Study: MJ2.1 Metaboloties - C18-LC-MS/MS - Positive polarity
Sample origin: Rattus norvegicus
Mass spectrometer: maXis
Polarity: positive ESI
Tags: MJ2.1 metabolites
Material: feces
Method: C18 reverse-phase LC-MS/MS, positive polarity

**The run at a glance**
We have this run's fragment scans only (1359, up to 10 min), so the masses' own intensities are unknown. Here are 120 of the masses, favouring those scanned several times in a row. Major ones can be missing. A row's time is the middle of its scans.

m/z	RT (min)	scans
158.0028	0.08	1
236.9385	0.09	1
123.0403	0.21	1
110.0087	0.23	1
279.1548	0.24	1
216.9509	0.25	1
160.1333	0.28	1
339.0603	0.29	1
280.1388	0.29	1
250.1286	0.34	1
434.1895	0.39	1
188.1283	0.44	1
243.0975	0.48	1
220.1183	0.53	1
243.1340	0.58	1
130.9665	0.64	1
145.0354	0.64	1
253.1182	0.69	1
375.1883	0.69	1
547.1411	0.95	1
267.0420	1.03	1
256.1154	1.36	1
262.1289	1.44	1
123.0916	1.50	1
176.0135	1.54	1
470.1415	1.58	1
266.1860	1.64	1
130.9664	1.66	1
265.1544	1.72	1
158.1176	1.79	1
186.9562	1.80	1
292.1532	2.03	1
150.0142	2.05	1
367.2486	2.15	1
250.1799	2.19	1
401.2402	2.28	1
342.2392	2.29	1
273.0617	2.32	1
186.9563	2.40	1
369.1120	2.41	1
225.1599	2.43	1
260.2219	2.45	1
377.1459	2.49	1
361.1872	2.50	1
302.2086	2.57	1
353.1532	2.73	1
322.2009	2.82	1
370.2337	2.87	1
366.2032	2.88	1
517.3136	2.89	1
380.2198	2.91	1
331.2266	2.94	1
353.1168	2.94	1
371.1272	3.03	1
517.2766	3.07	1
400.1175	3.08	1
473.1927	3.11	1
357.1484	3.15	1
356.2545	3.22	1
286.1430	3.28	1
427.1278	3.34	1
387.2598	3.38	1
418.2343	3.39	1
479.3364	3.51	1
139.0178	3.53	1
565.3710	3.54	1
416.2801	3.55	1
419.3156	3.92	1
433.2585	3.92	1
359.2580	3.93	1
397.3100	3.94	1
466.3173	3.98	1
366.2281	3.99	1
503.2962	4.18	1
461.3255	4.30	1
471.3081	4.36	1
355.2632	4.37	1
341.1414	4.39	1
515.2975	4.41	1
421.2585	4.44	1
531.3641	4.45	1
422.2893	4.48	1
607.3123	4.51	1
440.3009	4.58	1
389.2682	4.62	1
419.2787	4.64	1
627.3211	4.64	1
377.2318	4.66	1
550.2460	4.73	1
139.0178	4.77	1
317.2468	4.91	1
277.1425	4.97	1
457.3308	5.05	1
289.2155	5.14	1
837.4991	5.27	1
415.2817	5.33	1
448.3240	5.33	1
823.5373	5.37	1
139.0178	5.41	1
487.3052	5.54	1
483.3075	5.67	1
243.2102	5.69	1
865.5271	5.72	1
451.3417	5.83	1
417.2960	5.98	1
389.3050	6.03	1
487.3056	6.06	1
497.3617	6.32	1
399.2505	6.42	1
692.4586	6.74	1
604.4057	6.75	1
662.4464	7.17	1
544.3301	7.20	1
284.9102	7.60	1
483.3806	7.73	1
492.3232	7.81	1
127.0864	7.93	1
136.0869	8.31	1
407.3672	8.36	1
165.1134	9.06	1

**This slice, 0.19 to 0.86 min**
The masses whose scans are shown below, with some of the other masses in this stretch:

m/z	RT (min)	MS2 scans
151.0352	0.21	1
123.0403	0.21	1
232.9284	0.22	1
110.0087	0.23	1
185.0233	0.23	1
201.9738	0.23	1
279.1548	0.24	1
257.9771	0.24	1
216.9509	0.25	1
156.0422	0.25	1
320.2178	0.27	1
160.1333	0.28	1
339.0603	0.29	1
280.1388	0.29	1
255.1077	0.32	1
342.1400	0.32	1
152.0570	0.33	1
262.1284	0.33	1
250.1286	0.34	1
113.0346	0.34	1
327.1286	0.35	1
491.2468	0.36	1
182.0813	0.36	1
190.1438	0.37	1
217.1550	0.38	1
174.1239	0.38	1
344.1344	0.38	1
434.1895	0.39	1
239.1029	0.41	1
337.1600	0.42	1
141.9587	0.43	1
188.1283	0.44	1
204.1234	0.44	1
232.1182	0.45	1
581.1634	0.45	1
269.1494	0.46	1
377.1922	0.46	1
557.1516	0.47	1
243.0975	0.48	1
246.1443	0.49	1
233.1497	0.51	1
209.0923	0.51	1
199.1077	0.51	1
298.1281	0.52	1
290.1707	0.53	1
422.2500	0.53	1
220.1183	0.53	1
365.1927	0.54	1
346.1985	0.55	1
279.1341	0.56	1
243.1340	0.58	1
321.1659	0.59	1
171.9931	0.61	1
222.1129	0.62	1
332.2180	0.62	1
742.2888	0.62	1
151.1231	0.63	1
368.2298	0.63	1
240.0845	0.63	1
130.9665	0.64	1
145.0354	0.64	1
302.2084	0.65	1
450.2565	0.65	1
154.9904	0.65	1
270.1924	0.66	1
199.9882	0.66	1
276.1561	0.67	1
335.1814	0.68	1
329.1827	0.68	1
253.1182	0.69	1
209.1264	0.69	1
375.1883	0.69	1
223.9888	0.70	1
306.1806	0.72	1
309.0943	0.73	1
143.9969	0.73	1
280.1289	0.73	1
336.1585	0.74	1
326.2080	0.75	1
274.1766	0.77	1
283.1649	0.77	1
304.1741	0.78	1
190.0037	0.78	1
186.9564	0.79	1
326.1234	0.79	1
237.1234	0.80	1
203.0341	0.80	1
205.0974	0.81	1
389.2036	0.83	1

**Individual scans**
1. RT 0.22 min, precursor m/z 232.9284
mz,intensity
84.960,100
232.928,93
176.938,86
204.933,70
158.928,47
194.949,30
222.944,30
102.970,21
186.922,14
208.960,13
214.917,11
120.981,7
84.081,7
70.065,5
Reads as inorganic or metal-containing ion.

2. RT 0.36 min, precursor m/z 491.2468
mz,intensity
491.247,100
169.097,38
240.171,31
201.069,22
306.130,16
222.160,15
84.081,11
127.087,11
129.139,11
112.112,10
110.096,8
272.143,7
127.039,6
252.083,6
Fragments with one fitting formula: 169.097 C8H13N2O2+, 129.139 C7H17N2+, 127.087 C6H11N2O+, 127.039 C6H7O3+, 112.112 C7H14N+, 110.096 C7H12N+, 84.081 C5H10N+. Often a marker: 84.081 (lysine or pipecolate immonium); isomers are possible.

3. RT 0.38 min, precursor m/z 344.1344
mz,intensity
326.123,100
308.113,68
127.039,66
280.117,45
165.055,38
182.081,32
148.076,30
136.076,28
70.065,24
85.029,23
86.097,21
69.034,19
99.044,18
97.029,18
Likely N-Fructosyl tyrosine, O=C(O)C(Cc1ccc(O)cc1)NCC1(O)OC(CO)C(O)C1O or a close isomer (C15H21NO8, [M+H]+).
Assigned peaks: m/z 326.123 C15H20NO7+ (H2O lost) | m/z 308.113 C15H18NO6+ (2 H2O lost) | m/z 280.117 C14H18NO5+ (CH2O2 + H2O lost) | m/z 182.081 C9H12NO3+ | m/z 165.055 C9H9O3+ | m/z 148.076 C9H10NO+ | m/z 136.076 C8H10NO+ | m/z 127.039 C6H7O3+ | m/z 99.044 C5H7O2+ | m/z 97.029 C5H5O2+ | m/z 86.097 C5H12N+ | m/z 85.029 C4H5O2+ | m/z 70.065 C4H8N+ | m/z 69.034 C4H5O+
Chance of each structure for C15H21NO8 [M+H]+: N-Fructosyl tyrosine, O=C(O)C(Cc1ccc(O)cc1)NCC1(O)OC(CO)C(O)C1O 0.14 | N-(1-deoxy-fructopyranos-1-yl)-tyrosine betaine, O=C(O)C(Cc1ccc(O)cc1)NCC1(O)OCC(O)C(O)C1O 0.06 | something else 0.80

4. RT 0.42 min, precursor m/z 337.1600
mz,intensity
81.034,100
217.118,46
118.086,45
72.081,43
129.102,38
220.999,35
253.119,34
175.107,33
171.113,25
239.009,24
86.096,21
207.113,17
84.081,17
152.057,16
C13H25N2O8+; most likely C13H24N2O8 as [M+H]+. No structure assigned.
Assigned peaks: m/z 253.119 C12H17N2O4+ | m/z 217.118 C9H17N2O4+ | m/z 207.113 C11H15N2O2+ | m/z 175.107 C7H15N2O3+ | m/z 171.113 C8H15N2O2+ | m/z 129.102 C6H13N2O+ | m/z 118.086 C5H12NO2+ | m/z 86.096 C5H12N+ | m/z 84.081 C5H10N+ | m/z 81.034 C5H5O+ | m/z 72.081 C4H10N+

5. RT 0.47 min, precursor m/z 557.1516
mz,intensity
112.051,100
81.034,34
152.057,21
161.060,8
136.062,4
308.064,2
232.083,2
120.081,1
Fragments with one fitting formula: 112.051 C4H6N3O+, 81.034 C5H5O+. Ranked ion formulas (unconfirmed): C19H26N8O10P+, score 0.19.

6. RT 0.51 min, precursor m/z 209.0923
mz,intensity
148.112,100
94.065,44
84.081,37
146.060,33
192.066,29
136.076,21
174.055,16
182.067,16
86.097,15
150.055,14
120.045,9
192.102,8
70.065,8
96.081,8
Composition C10H13N2O3+; not identified further. A better scan would help confirm this.
Assigned peaks: m/z 192.066 C10H10NO3+ (NH3 lost) | m/z 174.055 C10H8NO2+ (H2O + NH3 lost) | m/z 150.055 C8H8NO2+ (C2H5NO lost) | m/z 146.060 C9H8NO+ (CH5NO2 lost) | m/z 136.076 C8H10NO+ (C2H3NO2 lost) | m/z 120.045 C7H6NO+ (C3H7NO2 lost) | m/z 96.081 C6H10N+ | m/z 94.065 C6H8N+ | m/z 84.081 C5H10N+ | m/z 70.065 C4H8N+

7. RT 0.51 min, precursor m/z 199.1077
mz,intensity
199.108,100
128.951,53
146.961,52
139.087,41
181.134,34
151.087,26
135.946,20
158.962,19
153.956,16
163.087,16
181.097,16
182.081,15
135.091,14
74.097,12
Ion formula probably C9H15N2O3+.

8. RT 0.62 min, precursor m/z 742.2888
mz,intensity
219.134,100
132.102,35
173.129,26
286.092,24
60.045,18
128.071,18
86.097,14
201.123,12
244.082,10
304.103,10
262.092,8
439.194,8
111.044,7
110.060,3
Fragments with one fitting formula: 173.129 C8H17N2O2+, 132.102 C6H14NO2+, 128.071 C6H10NO2+, 111.044 C6H7O2+, 86.097 C5H12N+, 60.045 C2H6NO+. Ranked ion formulas (unconfirmed): C29H48N3O19+, score 0.16.

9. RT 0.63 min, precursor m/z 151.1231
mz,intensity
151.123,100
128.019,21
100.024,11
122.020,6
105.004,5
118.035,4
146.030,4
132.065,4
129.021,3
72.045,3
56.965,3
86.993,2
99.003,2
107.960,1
Unassigned.

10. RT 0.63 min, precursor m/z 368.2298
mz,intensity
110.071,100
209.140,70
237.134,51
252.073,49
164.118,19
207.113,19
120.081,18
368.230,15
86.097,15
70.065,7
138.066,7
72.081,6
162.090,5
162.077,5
C17H30N5O4+; most likely C17H29N5O4 as [M+H]+. No structure assigned.
Assigned peaks: m/z 368.230 C17H30N5O4+ precursor | m/z 237.134 C11H17N4O2+ | m/z 209.140 C10H17N4O+ | m/z 207.113 C11H15N2O2+ | m/z 164.118 C9H14N3+ | m/z 138.066 C6H8N3O+ | m/z 120.081 C8H10N+ | m/z 110.071 C5H8N3+ | m/z 86.097 C5H12N+ | m/z 72.081 C4H10N+ | m/z 70.065 C4H8N+
Chance of each structure for C17H29N5O4 [M+H]+: CCC(C)C(NC(=O)C(NC(=O)C(N)Cc1cnc[nH]1)C(C)C)C(=O)O 0.17 | CC(C)CC(NC(=O)C(NC(=O)C(N)Cc1cnc[nH]1)C(C)C)C(=O)O 0.06 | something else 0.77

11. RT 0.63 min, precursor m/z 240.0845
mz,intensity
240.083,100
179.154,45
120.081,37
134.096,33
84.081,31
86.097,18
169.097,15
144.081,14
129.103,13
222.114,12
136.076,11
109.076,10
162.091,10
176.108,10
Composition C9H15NNaO5+; not identified further. Another ion of the same compound would help confirm this.

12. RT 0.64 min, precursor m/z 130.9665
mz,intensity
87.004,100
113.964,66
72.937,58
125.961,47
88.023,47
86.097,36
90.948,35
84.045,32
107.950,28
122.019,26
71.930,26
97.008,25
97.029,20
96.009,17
Likely iron adduct ion: FeC2H5NO2+.

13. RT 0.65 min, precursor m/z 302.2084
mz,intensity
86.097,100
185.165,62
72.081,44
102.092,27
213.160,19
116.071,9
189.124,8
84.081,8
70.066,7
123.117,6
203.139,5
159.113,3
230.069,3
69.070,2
[M+H]+ of C14H27N3O4; a weak lead is Ile-Val-Ala, CCC(C)C(N)C(=O)NC(C(=O)NC(C)C(=O)O)C(C)C or something close to it.
Assigned peaks: m/z 213.160 C11H21N2O2+ (C3H7NO2 lost) | m/z 203.139 C9H19N2O3+ (C5H9NO lost) | m/z 189.124 C8H17N2O3+ | m/z 185.165 C10H21N2O+ | m/z 123.117 C9H15+ | m/z 116.071 C5H10NO2+ | m/z 102.092 C5H12NO+ | m/z 86.097 C5H12N+ | m/z 84.081 C5H10N+ | m/z 72.081 C4H10N+ | m/z 70.066 C4H8N+
Chance of each structure for C14H27N3O4 [M+H]+: Ile-Val-Ala, CCC(C)C(N)C(=O)NC(C(=O)NC(C)C(=O)O)C(C)C 0.24 | Val-Ile-Ala, CCC(C)C(NC(=O)C(N)C(C)C)C(=O)NC(C)C(=O)O 0.04 | Leu-Val-Ala, CC(C)CC(N)C(=O)NC(C(=O)NC(C)C(=O)O)C(C)C 0.03 | something else 0.69

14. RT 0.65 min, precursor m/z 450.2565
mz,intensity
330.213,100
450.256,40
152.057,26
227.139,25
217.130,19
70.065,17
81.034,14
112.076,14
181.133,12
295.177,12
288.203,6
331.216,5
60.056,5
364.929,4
Ion formula probably C18H36N5O8+. A better scan would help confirm this.
Assigned peaks: m/z 450.256 C18H36N5O8+ precursor | m/z 330.213 C14H28N5O4+ | m/z 295.177 C16H25NO4+• | m/z 288.203 C12H26N5O3+ | m/z 227.139 C11H19N2O3+ | m/z 217.130 C8H17N4O3+ | m/z 181.133 C10H17N2O+ | m/z 152.057 C5H6N5O+ | m/z 112.076 C6H10NO+ | m/z 81.034 C5H5O+ | m/z 70.065 C4H8N+

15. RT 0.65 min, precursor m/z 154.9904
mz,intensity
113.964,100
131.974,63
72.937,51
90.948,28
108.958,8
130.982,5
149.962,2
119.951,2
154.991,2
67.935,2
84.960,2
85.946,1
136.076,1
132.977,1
Reads as inorganic or metal-containing ion.

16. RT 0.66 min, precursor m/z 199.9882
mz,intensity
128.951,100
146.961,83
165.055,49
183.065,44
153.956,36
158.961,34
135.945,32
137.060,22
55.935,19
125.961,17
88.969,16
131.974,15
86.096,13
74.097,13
Reads as inorganic or metal-containing ion.

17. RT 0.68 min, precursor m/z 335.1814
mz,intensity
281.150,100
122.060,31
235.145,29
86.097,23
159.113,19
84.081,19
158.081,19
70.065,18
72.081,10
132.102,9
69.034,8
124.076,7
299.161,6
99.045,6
C14H27N2O7+; most likely C14H26N2O7 as [M+H]+. No structure assigned.
Assigned peaks: m/z 299.161 C14H23N2O5+ (2 H2O lost) | m/z 281.150 C14H21N2O4+ (3 H2O lost) | m/z 235.145 C13H19N2O2+ | m/z 159.113 C7H15N2O2+ | m/z 158.081 C7H12NO3+ | m/z 132.102 C6H14NO2+ | m/z 124.076 C7H10NO+ | m/z 122.060 C7H8NO+ | m/z 99.045 C5H7O2+ | m/z 86.097 C5H12N+ | m/z 84.081 C5H10N+ | m/z 72.081 C4H10N+ | m/z 70.065 C4H8N+ | m/z 69.034 C4H5O+

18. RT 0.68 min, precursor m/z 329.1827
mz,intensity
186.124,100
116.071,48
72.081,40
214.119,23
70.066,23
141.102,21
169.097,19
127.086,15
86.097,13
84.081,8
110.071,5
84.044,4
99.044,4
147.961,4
[M+H]+ of C14H24N4O5; a weak lead is Asn-Val-Pro, CC(C)C(NC(=O)C(N)CC(N)=O)C(=O)N1CCCC1C(=O)O or something close to it.
Assigned peaks: m/z 214.119 C9H16N3O3+ | m/z 186.124 C8H16N3O2+ | m/z 169.097 C8H13N2O2+ | m/z 141.102 C7H13N2O+ | m/z 127.086 C6H11N2O+ | m/z 116.071 C5H10NO2+ | m/z 110.071 C5H8N3+ | m/z 99.044 C5H7O2+ | m/z 86.097 C5H12N+ | m/z 84.081 C5H10N+ | m/z 84.044 C4H6NO+ | m/z 72.081 C4H10N+ | m/z 70.066 C4H8N+

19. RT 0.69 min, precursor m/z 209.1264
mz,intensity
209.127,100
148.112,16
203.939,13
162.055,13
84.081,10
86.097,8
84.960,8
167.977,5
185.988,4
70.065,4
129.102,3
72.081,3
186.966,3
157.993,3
Composition C9H18N2NaO2+; not identified further. Another ion of the same compound would help confirm this.

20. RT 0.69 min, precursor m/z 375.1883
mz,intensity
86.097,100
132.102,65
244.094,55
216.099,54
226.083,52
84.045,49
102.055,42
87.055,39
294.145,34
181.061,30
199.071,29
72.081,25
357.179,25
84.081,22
[M+H]+ of C15H26N4O7; a weak lead is Asn-Glu-Ile, CCC(C)C(NC(=O)C(CCC(=O)O)NC(=O)C(N)CC(N)=O)C(=O)O or something close to it.
Assigned peaks: m/z 294.145 C14H20N3O4+ | m/z 244.094 C9H14N3O5+ | m/z 226.083 C9H12N3O4+ | m/z 216.099 C8H14N3O4+ | m/z 199.071 C8H11N2O4+ | m/z 181.061 C8H9N2O3+ | m/z 132.102 C6H14NO2+ | m/z 102.055 C4H8NO2+ | m/z 87.055 C3H7N2O+ | m/z 86.097 C5H12N+ | m/z 84.081 C5H10N+ | m/z 84.045 C4H6NO+ | m/z 72.081 C4H10N+
Chance of each structure for C15H26N4O7 [M+H]+: Asn-Glu-Ile, CCC(C)C(NC(=O)C(CCC(=O)O)NC(=O)C(N)CC(N)=O)C(=O)O 0.34 | Asn-Glu-Leu, CC(C)CC(NC(=O)C(CCC(=O)O)NC(=O)C(N)CC(N)=O)C(=O)O 0.03 | something else 0.63

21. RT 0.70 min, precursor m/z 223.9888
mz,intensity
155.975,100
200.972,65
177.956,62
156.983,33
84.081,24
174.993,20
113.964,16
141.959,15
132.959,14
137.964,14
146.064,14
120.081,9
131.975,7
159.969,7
Reads as inorganic or metal-containing ion.

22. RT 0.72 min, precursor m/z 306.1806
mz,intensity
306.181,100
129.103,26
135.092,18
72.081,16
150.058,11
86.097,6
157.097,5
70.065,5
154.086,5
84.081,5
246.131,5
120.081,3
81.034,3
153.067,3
Fragments with one fitting formula: 157.097 C7H13N2O2+, 135.092 C8H11N2+, 129.103 C6H13N2O+, 120.081 C8H10N+, 86.097 C5H12N+, 84.081 C5H10N+, 81.034 C5H5O+, 72.081 C4H10N+, 70.065 C4H8N+. Often a marker: 86.097 (leucine or isoleucine immonium), 84.081 (lysine or pipecolate immonium), 70.065 (proline immonium); isomers are possible. Ranked ion formulas (unconfirmed): C16H24N3O3+, score 0.30.

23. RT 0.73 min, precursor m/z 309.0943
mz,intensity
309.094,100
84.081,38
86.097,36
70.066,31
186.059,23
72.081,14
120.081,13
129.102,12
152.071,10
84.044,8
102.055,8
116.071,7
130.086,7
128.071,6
Fragments with one fitting formula: 152.071 C8H10NO2+, 130.086 C6H12NO2+, 129.102 C6H13N2O+, 128.071 C6H10NO2+, 120.081 C8H10N+, 116.071 C5H10NO2+, 102.055 C4H8NO2+, 86.097 C5H12N+, 84.081 C5H10N+, 84.044 C4H6NO+, 72.081 C4H10N+, 70.066 C4H8N+. Often a marker: 120.081 (phenylalanine immonium), 86.097 (leucine or isoleucine immonium), 84.081 (lysine or pipecolate immonium); isomers are possible. Ranked ion formulas (unconfirmed): C11H13N6O5+, score 0.38; C11H21N2O4S2+, score 0.17.

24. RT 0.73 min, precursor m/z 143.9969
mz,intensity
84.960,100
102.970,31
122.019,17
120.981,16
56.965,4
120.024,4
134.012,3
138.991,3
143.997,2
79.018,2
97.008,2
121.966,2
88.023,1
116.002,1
Reads as inorganic or metal-containing ion.

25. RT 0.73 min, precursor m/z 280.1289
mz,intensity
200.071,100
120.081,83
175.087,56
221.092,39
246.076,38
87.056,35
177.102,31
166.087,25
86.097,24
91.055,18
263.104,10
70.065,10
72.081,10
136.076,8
Neutral formula C13H17N3O4 ([M+H]+); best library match asparaginyl-phenylalanine, SMILES NC(=O)CC(N)C(=O)NC(Cc1ccccc1)C(=O)O.
Assigned peaks: m/z 221.092 C11H13N2O3+ from *C(N)C(=O)NC(Cc1ccccc1)C(=O)O | m/z 200.071 C12H10NO2+ | m/z 177.102 C10H13N2O+ | m/z 175.087 C10H11N2O+ | m/z 166.087 C9H12NO2+ from *NC(Cc1ccccc1)C(=O)O | m/z 120.081 C8H10N+ phenylalanine immonium | m/z 91.055 C7H7+ benzyl/tropylium | m/z 87.056 C3H7N2O+ | m/z 86.097 C5H12N+ | m/z 72.081 C4H10N+ | m/z 70.065 C4H8N+

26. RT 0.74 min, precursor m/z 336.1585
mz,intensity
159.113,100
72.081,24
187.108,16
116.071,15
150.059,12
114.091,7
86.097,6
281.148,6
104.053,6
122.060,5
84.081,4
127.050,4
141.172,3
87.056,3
[M+H]+ of C13H25N3O5S; a weak lead is Ser-Val-Met, CSCCC(NC(=O)C(NC(=O)C(N)CO)C(C)C)C(=O)O or something close to it.
Assigned peaks: m/z 187.108 C8H15N2O3+ | m/z 159.113 C7H15N2O2+ | m/z 150.059 C5H12NO2S+ | m/z 122.060 C7H8NO+ | m/z 116.071 C5H10NO2+ | m/z 114.091 C6H12NO+ | m/z 104.053 C4H10NS+ | m/z 86.097 C5H12N+ | m/z 84.081 C5H10N+ | m/z 72.081 C4H10N+

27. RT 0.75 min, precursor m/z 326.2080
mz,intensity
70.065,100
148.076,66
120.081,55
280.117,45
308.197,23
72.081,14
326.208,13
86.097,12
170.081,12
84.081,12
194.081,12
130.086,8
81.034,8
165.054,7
C16H28N3O4+; most likely C16H27N3O4 as [M+H]+. No structure assigned. A better scan would help confirm this.
Assigned peaks: m/z 326.208 C16H28N3O4+ precursor | m/z 308.197 C16H26N3O3+ (H2O lost) | m/z 194.081 C10H12NO3+ | m/z 170.081 C8H12NO3+ | m/z 165.054 C9H9O3+ | m/z 148.076 C9H10NO+ | m/z 130.086 C6H12NO2+ | m/z 120.081 C8H10N+ | m/z 86.097 C5H12N+ | m/z 84.081 C5H10N+ | m/z 81.034 C5H5O+ | m/z 72.081 C4H10N+ | m/z 70.065 C4H8N+
Chance of each structure for C16H27N3O4 [M+H]+: Ile-Pro-Pro, CCC(C)C(N)C(=O)N1CCCC1C(=O)N1CCCC1C(=O)O 0.15 | Leu-Pro-Pro, CC(C)CC(N)C(=O)N1CCCC1C(=O)N1CCCC1C(=O)O 0.09 | Pro-Ile-Pro, CCC(C)C(NC(=O)C1CCCN1)C(=O)N1CCCC1C(=O)O 0.03 | something else 0.73

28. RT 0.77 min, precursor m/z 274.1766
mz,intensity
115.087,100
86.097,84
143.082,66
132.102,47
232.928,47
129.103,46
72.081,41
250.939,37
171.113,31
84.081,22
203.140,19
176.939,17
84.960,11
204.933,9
C12H24N3O4+; most likely C12H23N3O4 as [M+H]+. No structure assigned.
Assigned peaks: m/z 203.140 C9H19N2O3+ (C3H5NO lost) | m/z 171.113 C8H15N2O2+ | m/z 143.082 C6H11N2O2+ | m/z 132.102 C6H14NO2+ | m/z 129.103 C6H13N2O+ | m/z 115.087 C5H11N2O+ | m/z 86.097 C5H12N+ | m/z 84.081 C5H10N+ | m/z 72.081 C4H10N+

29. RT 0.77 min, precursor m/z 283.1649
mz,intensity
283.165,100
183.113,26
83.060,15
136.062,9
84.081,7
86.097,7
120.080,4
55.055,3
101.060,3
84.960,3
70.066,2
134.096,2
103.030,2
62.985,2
Ion formula probably C14H23N2O4+.
Assigned peaks: m/z 283.165 C14H23N2O4+ precursor | m/z 183.113 C9H15N2O2+ | m/z 134.096 C9H12N+ | m/z 120.080 C8H10N+ | m/z 101.060 C5H9O2+ | m/z 86.097 C5H12N+ | m/z 84.081 C5H10N+ | m/z 83.060 C4H7N2+ | m/z 70.066 C4H8N+ | m/z 55.055 C4H7+
Chance of each structure for C14H23N2O4 [M]+: Cc1n(CCCCC(=O)O)cc[n+]1CCCCC(=O)O (in silico) 0.16 | something else 0.84

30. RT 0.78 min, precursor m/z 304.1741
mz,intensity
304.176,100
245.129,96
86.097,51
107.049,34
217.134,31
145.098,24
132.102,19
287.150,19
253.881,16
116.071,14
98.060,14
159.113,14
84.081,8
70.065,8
Fragments with one fitting formula: 159.113 C7H15N2O2+, 145.098 C6H13N2O2+, 132.102 C6H14NO2+, 116.071 C5H10NO2+, 107.049 C7H7O+, 98.060 C5H8NO+, 86.097 C5H12N+, 84.081 C5H10N+, 70.065 C4H8N+. Often a marker: 86.097 (leucine or isoleucine immonium); isomers are possible.

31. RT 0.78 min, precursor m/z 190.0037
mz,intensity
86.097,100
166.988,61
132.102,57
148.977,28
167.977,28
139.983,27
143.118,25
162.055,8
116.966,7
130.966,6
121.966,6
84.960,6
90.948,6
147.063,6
Reads as inorganic or metal-containing ion. A better scan would help confirm this.

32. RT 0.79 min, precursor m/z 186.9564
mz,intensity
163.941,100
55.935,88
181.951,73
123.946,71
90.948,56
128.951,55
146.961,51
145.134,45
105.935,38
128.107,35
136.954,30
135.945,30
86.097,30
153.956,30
Reads as inorganic or metal-containing ion.

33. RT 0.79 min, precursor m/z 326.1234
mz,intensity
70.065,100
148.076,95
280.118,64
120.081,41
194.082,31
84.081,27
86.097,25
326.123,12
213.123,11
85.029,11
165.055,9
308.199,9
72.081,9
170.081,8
[M+H]+ of C15H19NO7; a weak lead is O=C(O)CCCC(NC(Cc1ccc(O)cc1)C(=O)O)C(=O)O or something close to it.
Assigned peaks: m/z 326.123 C15H20NO7+ precursor | m/z 280.118 C14H18NO5+ (CH2O2 lost) | m/z 194.082 C10H12NO3+ | m/z 170.081 C8H12NO3+ | m/z 165.055 C9H9O3+ | m/z 148.076 C9H10NO+ | m/z 120.081 C8H10N+ | m/z 86.097 C5H12N+ | m/z 85.029 C4H5O2+ | m/z 84.081 C5H10N+ | m/z 72.081 C4H10N+ | m/z 70.065 C4H8N+
Chance of each structure: O=C(O)CCCC(NC(Cc1ccc(O)cc1)C(=O)O)C(=O)O as [M+H]+ 0.34 | CC(=O)OC(C)C(NC(Cc1ccc(O)cc1)C(=O)O)C(=O)O as [M+H]+ 0.04 | N-Fructosyl tyrosine, O=C(O)C(Cc1ccc(O)cc1)NCC1(O)OC(CO)C(O)C1O as [M+H-H2O]+ 0.03 | something else 0.59

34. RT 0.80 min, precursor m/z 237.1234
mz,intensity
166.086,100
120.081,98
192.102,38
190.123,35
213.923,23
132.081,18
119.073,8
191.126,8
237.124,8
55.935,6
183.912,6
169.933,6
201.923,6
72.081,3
C12H17N2O3+; most likely C12H16N2O3 as [M+H]+. No structure assigned. Class: Carboxylic acids and derivatives.
Assigned peaks: m/z 237.124 C12H17N2O3+ precursor | m/z 192.102 C11H14NO2+ (CH3NO lost) | m/z 166.086 C9H12NO2+ (C3H5NO lost) | m/z 132.081 C9H10N+ | m/z 120.081 C8H10N+

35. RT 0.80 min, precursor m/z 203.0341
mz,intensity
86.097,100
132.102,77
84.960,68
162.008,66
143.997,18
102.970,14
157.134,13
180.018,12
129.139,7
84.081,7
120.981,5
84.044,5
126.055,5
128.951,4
Fragments with one fitting formula: 84.044 C4H6NO+.

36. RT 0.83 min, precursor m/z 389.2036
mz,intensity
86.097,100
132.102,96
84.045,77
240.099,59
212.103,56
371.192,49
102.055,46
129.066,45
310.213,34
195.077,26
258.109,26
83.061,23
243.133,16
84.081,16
C16H29N4O7+; most likely C16H28N4O7 as [M+H]+. No structure assigned.
Assigned peaks: m/z 371.192 C16H27N4O6+ (H2O lost) | m/z 258.109 C10H16N3O5+ | m/z 243.133 C11H19N2O4+ | m/z 240.099 C10H14N3O4+ | m/z 212.103 C9H14N3O3+ | m/z 195.077 C9H11N2O3+ | m/z 132.102 C6H14NO2+ | m/z 129.066 C5H9N2O2+ | m/z 102.055 C4H8NO2+ | m/z 86.097 C5H12N+ | m/z 84.081 C5H10N+ | m/z 84.045 C4H6NO+ | m/z 83.061 C4H7N2+
Chance of each structure for C16H28N4O7 [M+H]+: Gln-Glu-Leu, CC(C)CC(NC(=O)C(CCC(=O)O)NC(=O)C(N)CCC(N)=O)C(=O)O 0.34 | Gln-Glu-Ile, CCC(C)C(NC(=O)C(CCC(=O)O)NC(=O)C(N)CCC(N)=O)C(=O)O 0.09 | Glu-Gln-Leu, CC(C)CC(NC(=O)C(CCC(N)=O)NC(=O)C(N)CCC(=O)O)C(=O)O 0.08 | something else 0.49

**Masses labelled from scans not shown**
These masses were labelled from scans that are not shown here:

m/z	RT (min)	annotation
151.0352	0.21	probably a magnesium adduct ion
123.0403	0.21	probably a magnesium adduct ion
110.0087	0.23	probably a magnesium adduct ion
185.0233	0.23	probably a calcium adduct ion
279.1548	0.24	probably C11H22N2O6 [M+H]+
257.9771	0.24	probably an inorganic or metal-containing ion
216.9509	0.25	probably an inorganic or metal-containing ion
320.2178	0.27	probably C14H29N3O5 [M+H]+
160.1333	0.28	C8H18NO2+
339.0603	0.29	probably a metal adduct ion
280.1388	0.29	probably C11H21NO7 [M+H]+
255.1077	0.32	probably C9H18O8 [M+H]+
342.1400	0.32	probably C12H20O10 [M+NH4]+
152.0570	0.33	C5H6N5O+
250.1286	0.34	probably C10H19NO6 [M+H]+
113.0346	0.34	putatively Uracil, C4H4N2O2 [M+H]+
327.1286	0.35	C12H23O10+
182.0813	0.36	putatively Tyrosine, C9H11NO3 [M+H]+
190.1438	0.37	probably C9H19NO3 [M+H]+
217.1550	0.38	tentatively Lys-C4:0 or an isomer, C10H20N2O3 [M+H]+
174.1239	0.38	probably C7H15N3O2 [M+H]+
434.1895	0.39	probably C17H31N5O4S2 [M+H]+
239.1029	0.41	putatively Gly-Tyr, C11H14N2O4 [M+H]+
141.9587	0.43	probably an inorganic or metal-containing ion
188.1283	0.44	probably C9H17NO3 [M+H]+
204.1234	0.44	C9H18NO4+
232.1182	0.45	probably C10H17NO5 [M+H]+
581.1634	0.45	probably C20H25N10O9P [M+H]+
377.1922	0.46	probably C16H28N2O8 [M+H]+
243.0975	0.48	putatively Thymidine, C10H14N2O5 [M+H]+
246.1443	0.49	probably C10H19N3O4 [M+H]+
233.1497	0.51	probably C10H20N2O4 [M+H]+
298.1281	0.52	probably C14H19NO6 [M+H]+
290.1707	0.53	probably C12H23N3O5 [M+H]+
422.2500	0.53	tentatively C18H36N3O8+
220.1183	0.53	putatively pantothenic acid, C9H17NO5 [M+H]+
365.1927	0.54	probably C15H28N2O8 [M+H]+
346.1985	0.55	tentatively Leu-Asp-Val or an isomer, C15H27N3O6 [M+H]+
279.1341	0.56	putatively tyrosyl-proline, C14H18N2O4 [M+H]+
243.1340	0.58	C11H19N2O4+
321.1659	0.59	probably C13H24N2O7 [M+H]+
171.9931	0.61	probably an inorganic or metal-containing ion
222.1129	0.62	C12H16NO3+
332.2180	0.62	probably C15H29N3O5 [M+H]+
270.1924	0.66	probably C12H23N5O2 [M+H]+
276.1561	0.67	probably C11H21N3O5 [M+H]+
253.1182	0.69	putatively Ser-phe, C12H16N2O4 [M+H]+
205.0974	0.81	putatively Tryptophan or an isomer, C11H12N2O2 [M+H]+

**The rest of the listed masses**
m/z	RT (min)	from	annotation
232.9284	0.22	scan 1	probably an inorganic or metal-containing ion
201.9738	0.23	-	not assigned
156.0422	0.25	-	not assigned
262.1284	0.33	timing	probably [M+H-H2O]+ of the molecule that gives 280.1388 (C11H21NO7)
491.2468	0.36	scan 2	not assigned
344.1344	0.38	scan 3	likely N-Fructosyl tyrosine or an isomer, C15H21NO8 [M+H]+
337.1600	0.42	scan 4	probably C13H24N2O8 [M+H]+
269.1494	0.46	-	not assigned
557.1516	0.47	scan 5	not assigned
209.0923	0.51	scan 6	probably C10H13N2O3+
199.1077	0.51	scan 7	tentatively C9H15N2O3+
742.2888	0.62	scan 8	not assigned
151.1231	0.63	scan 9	not assigned
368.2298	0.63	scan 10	probably C17H29N5O4 [M+H]+
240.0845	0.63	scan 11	probably C9H15NNaO5+
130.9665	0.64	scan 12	probably an iron adduct ion
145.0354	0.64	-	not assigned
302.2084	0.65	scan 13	tentatively Ile-Val-Ala or an isomer, C14H27N3O4 [M+H]+
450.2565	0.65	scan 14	tentatively C18H36N5O8+
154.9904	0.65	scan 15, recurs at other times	probably an inorganic or metal-containing ion (perhaps background, or a peak's tail)
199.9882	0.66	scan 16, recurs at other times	probably an inorganic or metal-containing ion (perhaps background, or a peak's tail)
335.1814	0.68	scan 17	probably C14H26N2O7 [M+H]+
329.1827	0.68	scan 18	tentatively Asn-Val-Pro or an isomer, C14H24N4O5 [M+H]+
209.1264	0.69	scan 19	probably C9H18N2NaO2+
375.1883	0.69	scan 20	tentatively Asn-Glu-Ile or an isomer, C15H26N4O7 [M+H]+
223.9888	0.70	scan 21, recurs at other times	probably an inorganic or metal-containing ion (perhaps background, or a peak's tail)
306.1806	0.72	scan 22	not assigned
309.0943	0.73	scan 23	not assigned
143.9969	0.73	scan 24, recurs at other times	probably an inorganic or metal-containing ion (perhaps background, or a peak's tail)
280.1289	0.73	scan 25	putatively asparaginyl-phenylalanine, C13H17N3O4 [M+H]+
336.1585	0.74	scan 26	tentatively Ser-Val-Met or an isomer, C13H25N3O5S [M+H]+
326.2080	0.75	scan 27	probably C16H27N3O4 [M+H]+
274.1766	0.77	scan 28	probably C12H23N3O4 [M+H]+
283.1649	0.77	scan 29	tentatively C14H23N2O4+
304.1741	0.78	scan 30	not assigned
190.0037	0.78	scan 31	probably an inorganic or metal-containing ion
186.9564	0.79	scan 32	probably an inorganic or metal-containing ion
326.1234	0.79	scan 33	tentatively O=C(O)CCCC(NC(Cc1ccc(O)cc1)C(=O)O)C(=O)O or an isomer, C15H19NO7 [M+H]+
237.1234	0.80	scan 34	probably C12H16N2O3 [M+H]+
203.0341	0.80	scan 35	not assigned
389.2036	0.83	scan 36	probably C16H28N4O7 [M+H]+

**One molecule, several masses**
- At 0.29 min, 2 masses probably come from one molecule, C11H21NO7: 280.1388 [M+H]+ and 262.1284 [M+H-H2O]+.